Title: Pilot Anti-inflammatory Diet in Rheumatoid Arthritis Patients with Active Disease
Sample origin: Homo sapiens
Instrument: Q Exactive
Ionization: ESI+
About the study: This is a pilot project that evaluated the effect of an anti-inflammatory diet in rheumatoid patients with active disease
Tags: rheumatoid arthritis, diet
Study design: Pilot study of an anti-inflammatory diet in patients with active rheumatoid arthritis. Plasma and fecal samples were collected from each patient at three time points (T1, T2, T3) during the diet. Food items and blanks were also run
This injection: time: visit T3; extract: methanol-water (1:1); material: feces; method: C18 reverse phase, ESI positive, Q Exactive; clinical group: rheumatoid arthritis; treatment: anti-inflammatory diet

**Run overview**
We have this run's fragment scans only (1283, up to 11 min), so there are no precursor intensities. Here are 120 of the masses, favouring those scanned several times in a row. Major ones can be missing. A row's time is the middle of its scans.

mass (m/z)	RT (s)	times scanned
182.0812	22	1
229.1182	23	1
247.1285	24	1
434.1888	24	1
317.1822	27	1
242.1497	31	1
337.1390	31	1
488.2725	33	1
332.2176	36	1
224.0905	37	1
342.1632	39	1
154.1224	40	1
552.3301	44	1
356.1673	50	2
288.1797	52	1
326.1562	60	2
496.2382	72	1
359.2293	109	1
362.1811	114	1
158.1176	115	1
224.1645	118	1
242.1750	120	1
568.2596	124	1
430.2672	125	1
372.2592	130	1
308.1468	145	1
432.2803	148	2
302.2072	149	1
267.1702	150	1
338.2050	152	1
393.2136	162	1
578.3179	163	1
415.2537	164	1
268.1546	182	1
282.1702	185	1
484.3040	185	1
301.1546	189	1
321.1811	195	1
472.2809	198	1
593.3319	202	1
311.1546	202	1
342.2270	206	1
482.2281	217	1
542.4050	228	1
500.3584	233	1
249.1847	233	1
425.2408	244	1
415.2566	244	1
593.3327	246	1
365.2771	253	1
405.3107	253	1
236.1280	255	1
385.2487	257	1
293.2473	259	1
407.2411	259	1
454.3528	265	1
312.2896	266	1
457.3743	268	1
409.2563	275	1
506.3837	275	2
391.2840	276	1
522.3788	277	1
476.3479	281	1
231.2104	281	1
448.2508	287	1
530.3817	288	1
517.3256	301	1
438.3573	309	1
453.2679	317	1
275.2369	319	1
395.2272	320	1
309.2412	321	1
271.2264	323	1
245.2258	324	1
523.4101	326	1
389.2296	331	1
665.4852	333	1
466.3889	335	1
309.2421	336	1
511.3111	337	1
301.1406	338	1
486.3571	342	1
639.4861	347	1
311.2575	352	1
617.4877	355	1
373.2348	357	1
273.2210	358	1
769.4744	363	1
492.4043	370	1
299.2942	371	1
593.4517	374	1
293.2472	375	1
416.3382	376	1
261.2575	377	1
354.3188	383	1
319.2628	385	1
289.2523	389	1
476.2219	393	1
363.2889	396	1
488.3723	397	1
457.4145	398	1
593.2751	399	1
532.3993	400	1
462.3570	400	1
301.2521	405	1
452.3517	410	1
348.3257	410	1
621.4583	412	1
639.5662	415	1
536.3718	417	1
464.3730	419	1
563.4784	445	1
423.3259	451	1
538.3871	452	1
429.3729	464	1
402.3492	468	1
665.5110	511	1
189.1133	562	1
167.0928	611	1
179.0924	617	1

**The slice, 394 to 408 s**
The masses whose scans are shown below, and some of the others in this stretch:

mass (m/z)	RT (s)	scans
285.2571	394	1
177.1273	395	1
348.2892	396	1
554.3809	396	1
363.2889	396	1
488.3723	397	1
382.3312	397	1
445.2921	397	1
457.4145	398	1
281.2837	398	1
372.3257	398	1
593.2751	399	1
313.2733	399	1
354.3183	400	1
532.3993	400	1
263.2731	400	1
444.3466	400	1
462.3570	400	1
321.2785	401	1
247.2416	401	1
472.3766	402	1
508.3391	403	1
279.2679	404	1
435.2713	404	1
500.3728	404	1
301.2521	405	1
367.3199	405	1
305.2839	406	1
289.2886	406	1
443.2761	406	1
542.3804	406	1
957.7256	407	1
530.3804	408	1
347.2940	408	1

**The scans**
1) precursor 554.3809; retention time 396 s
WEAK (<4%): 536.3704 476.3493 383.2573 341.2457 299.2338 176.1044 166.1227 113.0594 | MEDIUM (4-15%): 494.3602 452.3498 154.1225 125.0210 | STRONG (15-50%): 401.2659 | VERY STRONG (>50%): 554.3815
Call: Ion formula probably C32H53NNaO5+.
Fragment ions: 125.0210 C4H6NaO3+; 154.1225 C9H16NO+; 176.1044 C9H15NNaO+; 341.2457 C21H34NaO2+; 401.2659 C23H38NaO4+ (loss of C9H15NO); 452.3498 C28H47NNaO2+ (loss of C4H6O3); 494.3602 C30H49NNaO3+ (loss of C2H4O2); 536.3704 C32H51NNaO4+ (loss of H2O); 554.3815 C32H53NNaO5+ precursor

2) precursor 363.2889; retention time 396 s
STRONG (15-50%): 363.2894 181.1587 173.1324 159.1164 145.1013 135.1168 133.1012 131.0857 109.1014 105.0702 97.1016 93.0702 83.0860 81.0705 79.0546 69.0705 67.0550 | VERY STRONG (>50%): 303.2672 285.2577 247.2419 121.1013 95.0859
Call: Composition C23H39O3+; not identified further.
Fragment ions: 67.0550 C5H7+; 69.0705 C5H9+; 79.0546 C6H7+; 81.0705 C6H9+; 83.0860 C6H11+; 93.0702 C7H9+; 95.0859 C7H11+; 97.1016 C7H13+; 105.0702 C8H9+; 109.1014 C8H13+; 121.1013 C9H13+; 131.0857 C10H11+; 133.1012 C10H13+; 135.1168 C10H15+; 145.1013 C11H13+; 159.1164 C12H15+; 173.1324 C13H17+ (loss of C10H22O3); 181.1587 C12H21O+ (loss of C11H18O2); 247.2419 C18H31+ (loss of C5H8O3); 285.2577 C21H33+ (loss of C2H6O3); 363.2894 C23H39O3+ precursor

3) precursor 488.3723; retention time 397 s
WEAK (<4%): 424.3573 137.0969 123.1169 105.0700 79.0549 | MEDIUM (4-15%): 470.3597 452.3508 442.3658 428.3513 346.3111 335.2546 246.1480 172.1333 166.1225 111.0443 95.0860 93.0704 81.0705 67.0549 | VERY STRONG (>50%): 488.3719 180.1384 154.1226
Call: Composition C30H50NO4+; not identified further.
Fragment ions: 67.0549 C5H7+; 81.0705 C6H9+; 93.0704 C7H9+; 95.0860 C7H11+; 111.0443 C6H7O2+; 154.1226 C9H16NO+; 166.1225 C10H16NO+; 172.1333 C9H18NO2+; 180.1384 C11H18NO+; 346.3111 C23H40NO+ (loss of C7H10O3); 428.3513 C28H46NO2+ (loss of C2H4O2); 488.3719 C30H50NO4+ precursor

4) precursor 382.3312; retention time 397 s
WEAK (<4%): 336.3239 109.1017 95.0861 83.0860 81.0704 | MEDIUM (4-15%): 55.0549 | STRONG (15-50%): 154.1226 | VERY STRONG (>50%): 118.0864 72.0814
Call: A weak lead: FA 18:1 amide of valine, C23H43NO3, [M+H]+.
Fragment ions: 55.0549 C4H7+; 72.0814 C4H10N+; 118.0864 C5H12NO2+; 154.1226 C9H16NO+

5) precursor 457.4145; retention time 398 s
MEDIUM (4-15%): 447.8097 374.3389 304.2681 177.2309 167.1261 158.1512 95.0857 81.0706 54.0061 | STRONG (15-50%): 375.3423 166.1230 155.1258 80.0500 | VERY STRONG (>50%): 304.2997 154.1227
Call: Composition C30H53N2O+; not identified further.
Fragment ions: 80.0500 C5H6N+; 81.0706 C6H9+; 95.0857 C7H11+; 154.1227 C9H16NO+; 166.1230 C10H16NO+; 304.2997 C21H38N+ (loss of C9H15NO)

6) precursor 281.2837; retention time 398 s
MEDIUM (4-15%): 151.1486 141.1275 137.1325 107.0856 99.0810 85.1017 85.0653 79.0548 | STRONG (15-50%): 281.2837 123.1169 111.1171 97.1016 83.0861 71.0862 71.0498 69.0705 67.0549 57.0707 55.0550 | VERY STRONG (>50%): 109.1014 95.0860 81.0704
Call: Composition C19H37O+; not identified further.
Fragment ions: 55.0550 C4H7+; 57.0707 C4H9+; 67.0549 C5H7+; 69.0705 C5H9+; 71.0498 C4H7O+; 71.0862 C5H11+; 79.0548 C6H7+; 81.0704 C6H9+; 83.0861 C6H11+ (loss of C13H26O); 85.0653 C5H9O+ (loss of C14H28); 85.1017 C6H13+ (loss of C13H24O); 95.0860 C7H11+ (loss of C12H26O); 97.1016 C7H13+ (loss of C12H24O); 99.0810 C6H11O+ (loss of C13H26); 107.0856 C8H11+; 109.1014 C8H13+ (loss of C11H24O); 111.1171 C8H15+ (loss of C11H22O); 123.1169 C9H15+ (loss of C10H22O); 137.1325 C10H17+ (loss of C9H20O); 141.1275 C9H17O+ (loss of C10H20); 151.1486 C11H19+ (loss of C8H18O); 281.2837 C19H37O+ precursor

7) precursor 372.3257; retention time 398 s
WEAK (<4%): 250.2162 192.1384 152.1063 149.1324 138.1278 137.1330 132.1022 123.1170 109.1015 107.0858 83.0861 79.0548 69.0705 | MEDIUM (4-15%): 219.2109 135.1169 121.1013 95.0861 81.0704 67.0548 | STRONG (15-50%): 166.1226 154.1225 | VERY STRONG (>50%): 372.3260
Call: Composition C25H42NO+; not identified further.
Fragment ions: 67.0548 C5H7+; 79.0548 C6H7+; 81.0704 C6H9+; 95.0861 C7H11+; 107.0858 C8H11+; 121.1013 C9H13+; 123.1170 C9H15+; 135.1169 C10H15+; 137.1330 C10H17+; 138.1278 C9H16N+; 149.1324 C11H17+; 152.1063 C9H14NO+; 154.1225 C9H16NO+; 166.1226 C10H16NO+; 192.1384 C12H18NO+ (loss of C13H24); 219.2109 C16H27+ (loss of C9H15NO); 372.3260 C25H42NO+ precursor

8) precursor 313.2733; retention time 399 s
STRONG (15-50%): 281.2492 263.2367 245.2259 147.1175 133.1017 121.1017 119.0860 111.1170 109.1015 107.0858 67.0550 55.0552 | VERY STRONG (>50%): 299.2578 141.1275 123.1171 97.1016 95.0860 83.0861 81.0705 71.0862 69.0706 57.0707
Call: Likely formula C19H36O3 ([M+H]+, ion C19H37O3+). Class: Fatty Acyls.
Structure candidates for C19H36O3 [M+H]+, most likely first: Methyl 10-oxooctadecanoate, CCCCCCCCC(=O)CCCCCCCCC(=O)OC 27%; something else 73%
Fragment ions: 55.0552 C4H7+; 57.0707 C4H9+; 67.0550 C5H7+; 69.0706 C5H9+; 71.0862 C5H11+; 81.0705 C6H9+; 83.0861 C6H11+; 95.0860 C7H11+; 97.1016 C7H13+; 107.0858 C8H11+; 109.1015 C8H13+; 111.1170 C8H15+; 119.0860 C9H11+; 121.1017 C9H13+; 123.1171 C9H15+ (loss of C10H22O3); 133.1017 C10H13+; 141.1275 C9H17O+ (loss of C10H20O2); 147.1175 C11H15+; 245.2259 C18H29+; 263.2367 C18H31O+; 299.2578 C18H35O3+ (loss of CH2)

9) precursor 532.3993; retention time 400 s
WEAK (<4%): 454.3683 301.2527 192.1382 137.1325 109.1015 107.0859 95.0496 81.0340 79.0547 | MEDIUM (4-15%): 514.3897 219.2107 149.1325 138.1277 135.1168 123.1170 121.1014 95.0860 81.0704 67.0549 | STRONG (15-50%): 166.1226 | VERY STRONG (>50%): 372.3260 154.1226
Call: Composition C32H54NO5+; not identified further.
Fragment ions: 67.0549 C5H7+; 81.0704 C6H9+; 95.0860 C7H11+; 121.1014 C9H13+; 123.1170 C9H15+; 135.1168 C10H15+; 138.1277 C9H16N+; 149.1325 C11H17+; 154.1226 C9H16NO+; 166.1226 C10H16NO+; 219.2107 C16H27+; 372.3260 C25H42NO+ (loss of C7H12O4); 514.3897 C32H52NO4+ (loss of H2O)

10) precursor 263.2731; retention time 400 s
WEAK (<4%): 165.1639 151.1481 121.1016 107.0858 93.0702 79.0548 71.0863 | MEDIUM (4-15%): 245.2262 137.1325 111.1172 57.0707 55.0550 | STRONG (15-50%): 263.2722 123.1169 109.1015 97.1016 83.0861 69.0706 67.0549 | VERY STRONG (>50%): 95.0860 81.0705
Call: Composition C19H35+; not identified further.
Fragment ions: 55.0550 C4H7+; 57.0707 C4H9+; 67.0549 C5H7+ (loss of C14H28); 69.0706 C5H9+ (loss of C14H26); 81.0705 C6H9+ (loss of C13H26); 83.0861 C6H11+ (loss of C13H24); 95.0860 C7H11+ (loss of C12H24); 97.1016 C7H13+ (loss of C12H22); 109.1015 C8H13+ (loss of C11H22); 111.1172 C8H15+ (loss of C11H20); 123.1169 C9H15+ (loss of C10H20); 137.1325 C10H17+ (loss of C9H18); 263.2722 C19H35+ precursor

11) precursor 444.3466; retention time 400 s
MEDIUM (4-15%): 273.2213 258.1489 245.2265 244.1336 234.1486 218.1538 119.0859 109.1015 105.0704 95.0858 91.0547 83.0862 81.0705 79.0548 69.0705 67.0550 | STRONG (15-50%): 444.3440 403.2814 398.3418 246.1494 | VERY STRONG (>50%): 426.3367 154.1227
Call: Composition C28H46NO3+; not identified further.
Fragment ions: 67.0550 C5H7+; 69.0705 C5H9+; 79.0548 C6H7+; 81.0705 C6H9+; 83.0862 C6H11+; 91.0547 C7H7+; 95.0858 C7H11+; 105.0704 C8H9+; 109.1015 C8H13+; 119.0859 C9H11+; 154.1227 C9H16NO+; 218.1538 C14H20NO+; 234.1486 C14H20NO2+; 244.1336 C15H18NO2+; 245.2265 C18H29+ (loss of C10H17NO3); 246.1494 C15H20NO2+ (loss of C13H26O); 258.1489 C16H20NO2+ (loss of C12H26O); 273.2213 C19H29O+ (loss of C9H17NO2); 398.3418 C27H44NO+ (loss of CH2O2); 426.3367 C28H44NO2+ (loss of H2O); 444.3440 C28H46NO3+ precursor

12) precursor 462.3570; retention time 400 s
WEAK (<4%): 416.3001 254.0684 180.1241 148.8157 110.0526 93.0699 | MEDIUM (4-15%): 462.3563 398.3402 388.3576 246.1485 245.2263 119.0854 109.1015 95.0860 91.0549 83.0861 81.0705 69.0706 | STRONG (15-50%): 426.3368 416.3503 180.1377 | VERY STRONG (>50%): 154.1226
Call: Composition C28H48NO4+; not identified further.
Fragment ions: 69.0706 C5H9+; 81.0705 C6H9+; 83.0861 C6H11+; 91.0549 C7H7+; 95.0860 C7H11+; 109.1015 C8H13+; 119.0854 C9H11+; 154.1226 C9H16NO+; 180.1377 C11H18NO+; 245.2263 C18H29+; 246.1485 C15H20NO2+; 388.3576 C26H46NO+ (loss of C2H2O3); 426.3368 C28H44NO2+ (loss of 2 H2O); 462.3563 C28H48NO4+ precursor

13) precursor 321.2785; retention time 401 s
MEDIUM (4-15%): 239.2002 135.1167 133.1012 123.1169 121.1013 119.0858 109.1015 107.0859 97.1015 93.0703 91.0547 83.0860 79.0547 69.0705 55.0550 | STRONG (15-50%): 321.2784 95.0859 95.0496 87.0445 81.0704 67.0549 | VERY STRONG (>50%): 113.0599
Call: Composition C21H37O2+; not identified further.
Fragment ions: 55.0550 C4H7+; 67.0549 C5H7+; 69.0705 C5H9+; 79.0547 C6H7+; 81.0704 C6H9+; 83.0860 C6H11+; 87.0445 C4H7O2+; 91.0547 C7H7+; 93.0703 C7H9+; 95.0496 C6H7O+; 95.0859 C7H11+; 97.1015 C7H13+; 107.0859 C8H11+; 109.1015 C8H13+; 113.0599 C6H9O2+; 119.0858 C9H11+; 121.1013 C9H13+; 123.1169 C9H15+ (loss of C12H22O2); 133.1012 C10H13+ (loss of C11H24O2); 135.1167 C10H15+ (loss of C11H22O2); 239.2002 C15H27O2+ (loss of C6H10); 321.2784 C21H37O2+ precursor

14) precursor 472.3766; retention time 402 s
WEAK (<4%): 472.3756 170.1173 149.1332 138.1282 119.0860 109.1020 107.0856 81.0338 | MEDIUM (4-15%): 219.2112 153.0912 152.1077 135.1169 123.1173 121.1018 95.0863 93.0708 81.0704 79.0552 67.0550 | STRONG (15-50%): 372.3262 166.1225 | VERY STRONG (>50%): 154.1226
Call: Composition C30H50NO3+; not identified further.
Fragment ions: 67.0550 C5H7+; 79.0552 C6H7+; 81.0704 C6H9+; 93.0708 C7H9+; 95.0863 C7H11+; 121.1018 C9H13+; 123.1173 C9H15+; 135.1169 C10H15+; 152.1077 C9H14NO+; 153.0912 C9H13O2+; 154.1226 C9H16NO+; 166.1225 C10H16NO+; 219.2112 C16H27+; 372.3262 C25H42NO+ (loss of C5H8O2); 472.3756 C30H50NO3+ precursor

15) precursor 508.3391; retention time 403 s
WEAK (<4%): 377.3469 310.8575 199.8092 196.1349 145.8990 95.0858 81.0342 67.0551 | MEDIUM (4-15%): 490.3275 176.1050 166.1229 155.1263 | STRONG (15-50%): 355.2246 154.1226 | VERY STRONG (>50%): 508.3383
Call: By mass alone: 166.1229 C10H16NO+, 154.1226 C9H16NO+, 95.0858 C7H11+, 81.0342 C5H5O+. No confident formula. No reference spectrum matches.

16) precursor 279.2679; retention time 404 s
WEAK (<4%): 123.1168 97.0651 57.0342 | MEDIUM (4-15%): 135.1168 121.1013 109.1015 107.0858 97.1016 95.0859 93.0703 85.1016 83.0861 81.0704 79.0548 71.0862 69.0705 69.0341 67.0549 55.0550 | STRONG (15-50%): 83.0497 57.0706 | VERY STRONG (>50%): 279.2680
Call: Composition C19H35O+; not identified further.
Structure candidates for C19H34O [M+H]+, most likely first: nonadec-1-yn-4-one, C#CCC(=O)CCCCCCCCCCCCCCC 7%; C#CC(O)C=CCCCCCCCCCCCCCC (in silico) 5%; something else 88%
Fragment ions: 55.0550 C4H7+; 57.0342 C3H5O+; 57.0706 C4H9+; 67.0549 C5H7+; 69.0341 C4H5O+; 69.0705 C5H9+; 71.0862 C5H11+; 79.0548 C6H7+; 81.0704 C6H9+ (loss of C13H26O); 83.0497 C5H7O+ (loss of C14H28); 83.0861 C6H11+ (loss of C13H24O); 85.1016 C6H13+ (loss of C13H22O); 93.0703 C7H9+ (loss of C12H26O); 95.0859 C7H11+ (loss of C12H24O); 97.0651 C6H9O+ (loss of C13H26); 97.1016 C7H13+ (loss of C12H22O); 107.0858 C8H11+ (loss of C11H24O); 109.1015 C8H13+ (loss of C11H22O); 121.1013 C9H13+ (loss of C10H22O); 123.1168 C9H15+ (loss of C10H20O); 135.1168 C10H15+ (loss of C9H20O); 279.2680 C19H35O+ precursor

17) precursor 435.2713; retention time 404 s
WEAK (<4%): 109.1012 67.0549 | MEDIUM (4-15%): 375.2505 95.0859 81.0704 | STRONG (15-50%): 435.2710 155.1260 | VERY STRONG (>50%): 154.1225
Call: Composition C23H40NaO6+; not identified further. This scan alone may not settle the call. Much of the strong signal is not assigned to this ion.

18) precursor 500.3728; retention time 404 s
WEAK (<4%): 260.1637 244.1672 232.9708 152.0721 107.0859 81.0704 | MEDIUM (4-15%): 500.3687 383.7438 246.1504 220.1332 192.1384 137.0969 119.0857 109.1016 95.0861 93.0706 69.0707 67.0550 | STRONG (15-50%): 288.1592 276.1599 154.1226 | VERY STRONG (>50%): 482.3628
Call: Ion formula probably C31H50NO4+.
Fragment ions: 67.0550 C5H7+; 69.0707 C5H9+; 93.0706 C7H9+; 95.0861 C7H11+; 109.1016 C8H13+; 119.0857 C9H11+; 137.0969 C9H13O+; 154.1226 C9H16NO+; 192.1384 C12H18NO+; 220.1332 C13H18NO2+; 276.1599 C16H22NO3+; 288.1592 C17H22NO3+; 482.3628 C31H48NO3+ (loss of H2O); 500.3687 C31H50NO4+ precursor

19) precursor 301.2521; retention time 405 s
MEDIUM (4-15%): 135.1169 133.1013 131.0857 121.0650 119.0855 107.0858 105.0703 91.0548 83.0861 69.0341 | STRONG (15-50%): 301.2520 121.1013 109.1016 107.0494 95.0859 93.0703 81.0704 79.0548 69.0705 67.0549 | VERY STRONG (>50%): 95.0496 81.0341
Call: Composition C21H33O+; not identified further.
Structure candidates, most likely first: 2-[(1E,8Z,11Z)-heptadeca-1,8,11-trienyl]furan, CCCCCC=CCC=CCCCCCC=Cc1ccco1 as [M+H]+ 44%; 1,4-Epoxy-16-hydroxyheneicos-1,3,12,14-tetraene, CCCCCC(O)C=CC=CCCCCCCCc1ccco1 as [M+H-H2O]+ 9%; something else 47%
Fragment ions: 67.0549 C5H7+; 69.0341 C4H5O+; 69.0705 C5H9+; 79.0548 C6H7+; 81.0341 C5H5O+; 81.0704 C6H9+; 83.0861 C6H11+; 91.0548 C7H7+; 93.0703 C7H9+; 95.0496 C6H7O+; 95.0859 C7H11+; 105.0703 C8H9+ (loss of C13H24O); 107.0494 C7H7O+ (loss of C14H26); 107.0858 C8H11+ (loss of C13H22O); 109.1016 C8H13+ (loss of C13H20O); 119.0855 C9H11+ (loss of C12H22O); 121.0650 C8H9O+ (loss of C13H24); 121.1013 C9H13+ (loss of C12H20O); 131.0857 C10H11+ (loss of C11H22O); 133.1013 C10H13+ (loss of C11H20O); 135.1169 C10H15+ (loss of C11H18O); 301.2520 C21H33O+ precursor

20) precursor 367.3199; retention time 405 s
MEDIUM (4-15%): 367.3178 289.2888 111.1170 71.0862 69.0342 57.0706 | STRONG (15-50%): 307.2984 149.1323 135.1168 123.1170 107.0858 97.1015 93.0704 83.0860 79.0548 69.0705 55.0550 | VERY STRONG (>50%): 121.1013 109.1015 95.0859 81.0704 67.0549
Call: Composition C23H43O3+; not identified further.
Fragment ions: 55.0550 C4H7+; 57.0706 C4H9+; 67.0549 C5H7+; 69.0342 C4H5O+; 69.0705 C5H9+; 71.0862 C5H11+; 79.0548 C6H7+; 81.0704 C6H9+; 83.0860 C6H11+; 93.0704 C7H9+; 95.0859 C7H11+; 97.1015 C7H13+; 107.0858 C8H11+; 109.1015 C8H13+; 111.1170 C8H15+; 121.1013 C9H13+; 123.1170 C9H15+; 135.1168 C10H15+; 149.1323 C11H17+; 289.2888 C21H37+ (loss of C2H6O3); 367.3178 C23H43O3+ precursor

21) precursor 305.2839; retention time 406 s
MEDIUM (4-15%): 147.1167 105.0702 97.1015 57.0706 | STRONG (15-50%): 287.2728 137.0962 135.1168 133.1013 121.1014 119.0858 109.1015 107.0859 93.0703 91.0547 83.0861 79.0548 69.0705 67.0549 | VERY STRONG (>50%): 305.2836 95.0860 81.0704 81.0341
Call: Composition C21H37O+; not identified further.
Fragment ions: 57.0706 C4H9+; 67.0549 C5H7+; 69.0705 C5H9+; 79.0548 C6H7+; 81.0341 C5H5O+; 81.0704 C6H9+; 83.0861 C6H11+; 91.0547 C7H7+; 93.0703 C7H9+; 95.0860 C7H11+; 97.1015 C7H13+; 105.0702 C8H9+; 107.0859 C8H11+ (loss of C13H26O); 109.1015 C8H13+ (loss of C13H24O); 119.0858 C9H11+ (loss of C12H26O); 121.1014 C9H13+ (loss of C12H24O); 133.1013 C10H13+ (loss of C11H24O); 135.1168 C10H15+ (loss of C11H22O); 137.0962 C9H13O+ (loss of C12H24); 147.1167 C11H15+ (loss of C10H22O); 287.2728 C21H35+ (loss of H2O); 305.2836 C21H37O+ precursor

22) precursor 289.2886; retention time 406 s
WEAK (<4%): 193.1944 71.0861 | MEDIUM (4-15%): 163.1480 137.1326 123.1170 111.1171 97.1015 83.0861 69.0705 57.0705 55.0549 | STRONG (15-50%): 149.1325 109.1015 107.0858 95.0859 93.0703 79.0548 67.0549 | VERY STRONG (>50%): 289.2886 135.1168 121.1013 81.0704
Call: Composition C21H37+; not identified further.
Fragment ions: 55.0549 C4H7+; 57.0705 C4H9+; 67.0549 C5H7+; 69.0705 C5H9+; 71.0861 C5H11+; 79.0548 C6H7+; 81.0704 C6H9+; 83.0861 C6H11+; 93.0703 C7H9+ (loss of C14H28); 95.0859 C7H11+ (loss of C14H26); 97.1015 C7H13+ (loss of C14H24); 107.0858 C8H11+ (loss of C13H26); 109.1015 C8H13+ (loss of C13H24); 111.1171 C8H15+ (loss of C13H22); 121.1013 C9H13+ (loss of C12H24); 123.1170 C9H15+ (loss of C12H22); 135.1168 C10H15+ (loss of C11H22); 137.1326 C10H17+ (loss of C11H20); 149.1325 C11H17+ (loss of C10H20); 163.1480 C12H19+ (loss of C9H18); 289.2886 C21H37+ precursor

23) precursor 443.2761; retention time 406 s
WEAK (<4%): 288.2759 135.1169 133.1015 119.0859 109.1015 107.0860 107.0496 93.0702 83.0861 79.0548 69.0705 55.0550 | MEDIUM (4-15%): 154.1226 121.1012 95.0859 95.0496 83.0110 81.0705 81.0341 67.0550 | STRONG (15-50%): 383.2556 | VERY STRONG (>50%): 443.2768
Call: Likely formula C25H40O5 ([M+Na]+, ion C25H40NaO5+).
Fragment ions: 55.0550 C4H7+; 67.0550 C5H7+; 69.0705 C5H9+; 79.0548 C6H7+; 81.0341 C5H5O+; 81.0705 C6H9+; 83.0110 C2H4NaO2+; 83.0861 C6H11+; 93.0702 C7H9+; 95.0496 C6H7O+; 95.0859 C7H11+; 107.0496 C7H7O+; 107.0860 C8H11+; 109.1015 C8H13+; 119.0859 C9H11+; 121.1012 C9H13+; 133.1015 C10H13+; 135.1169 C10H15+; 383.2556 C23H36NaO3+ (loss of C2H4O2); 443.2768 C25H40NaO5+ precursor

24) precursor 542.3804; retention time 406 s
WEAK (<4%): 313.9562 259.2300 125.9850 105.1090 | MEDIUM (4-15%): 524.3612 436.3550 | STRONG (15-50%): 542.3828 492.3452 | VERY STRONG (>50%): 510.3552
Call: Neutral losses: CH4O to 510.3552. Formula candidates: C26H57NO8P+, score 0.25. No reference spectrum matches.

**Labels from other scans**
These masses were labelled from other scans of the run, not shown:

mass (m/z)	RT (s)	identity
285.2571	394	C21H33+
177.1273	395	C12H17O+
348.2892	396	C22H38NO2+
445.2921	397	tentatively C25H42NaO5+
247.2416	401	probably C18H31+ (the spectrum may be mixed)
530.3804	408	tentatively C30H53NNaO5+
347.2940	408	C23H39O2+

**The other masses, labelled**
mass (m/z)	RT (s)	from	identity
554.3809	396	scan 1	tentatively C32H53NNaO5+
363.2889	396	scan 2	C23H39O3+
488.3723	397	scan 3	C30H50NO4+
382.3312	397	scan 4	tentatively FA 18:1 amide of valine, C23H43NO3 [M+H]+
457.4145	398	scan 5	C30H53N2O+
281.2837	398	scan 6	C19H37O+
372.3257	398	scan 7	C25H42NO+
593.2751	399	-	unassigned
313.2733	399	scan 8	probably C19H36O3 [M+H]+
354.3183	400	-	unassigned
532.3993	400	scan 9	C32H54NO5+
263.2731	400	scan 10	C19H35+
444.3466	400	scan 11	C28H46NO3+
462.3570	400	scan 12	C28H48NO4+
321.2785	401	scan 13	C21H37O2+
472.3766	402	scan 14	C30H50NO3+
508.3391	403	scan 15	unassigned
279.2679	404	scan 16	C19H35O+
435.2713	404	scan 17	probably C23H40NaO6+ (the spectrum may be mixed)
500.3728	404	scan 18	tentatively C31H50NO4+
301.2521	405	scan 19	C21H33O+
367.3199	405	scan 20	C23H43O3+
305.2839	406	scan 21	C21H37O+
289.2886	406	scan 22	C21H37+
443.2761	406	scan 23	probably C25H40O5 [M+Na]+
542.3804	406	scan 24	unassigned
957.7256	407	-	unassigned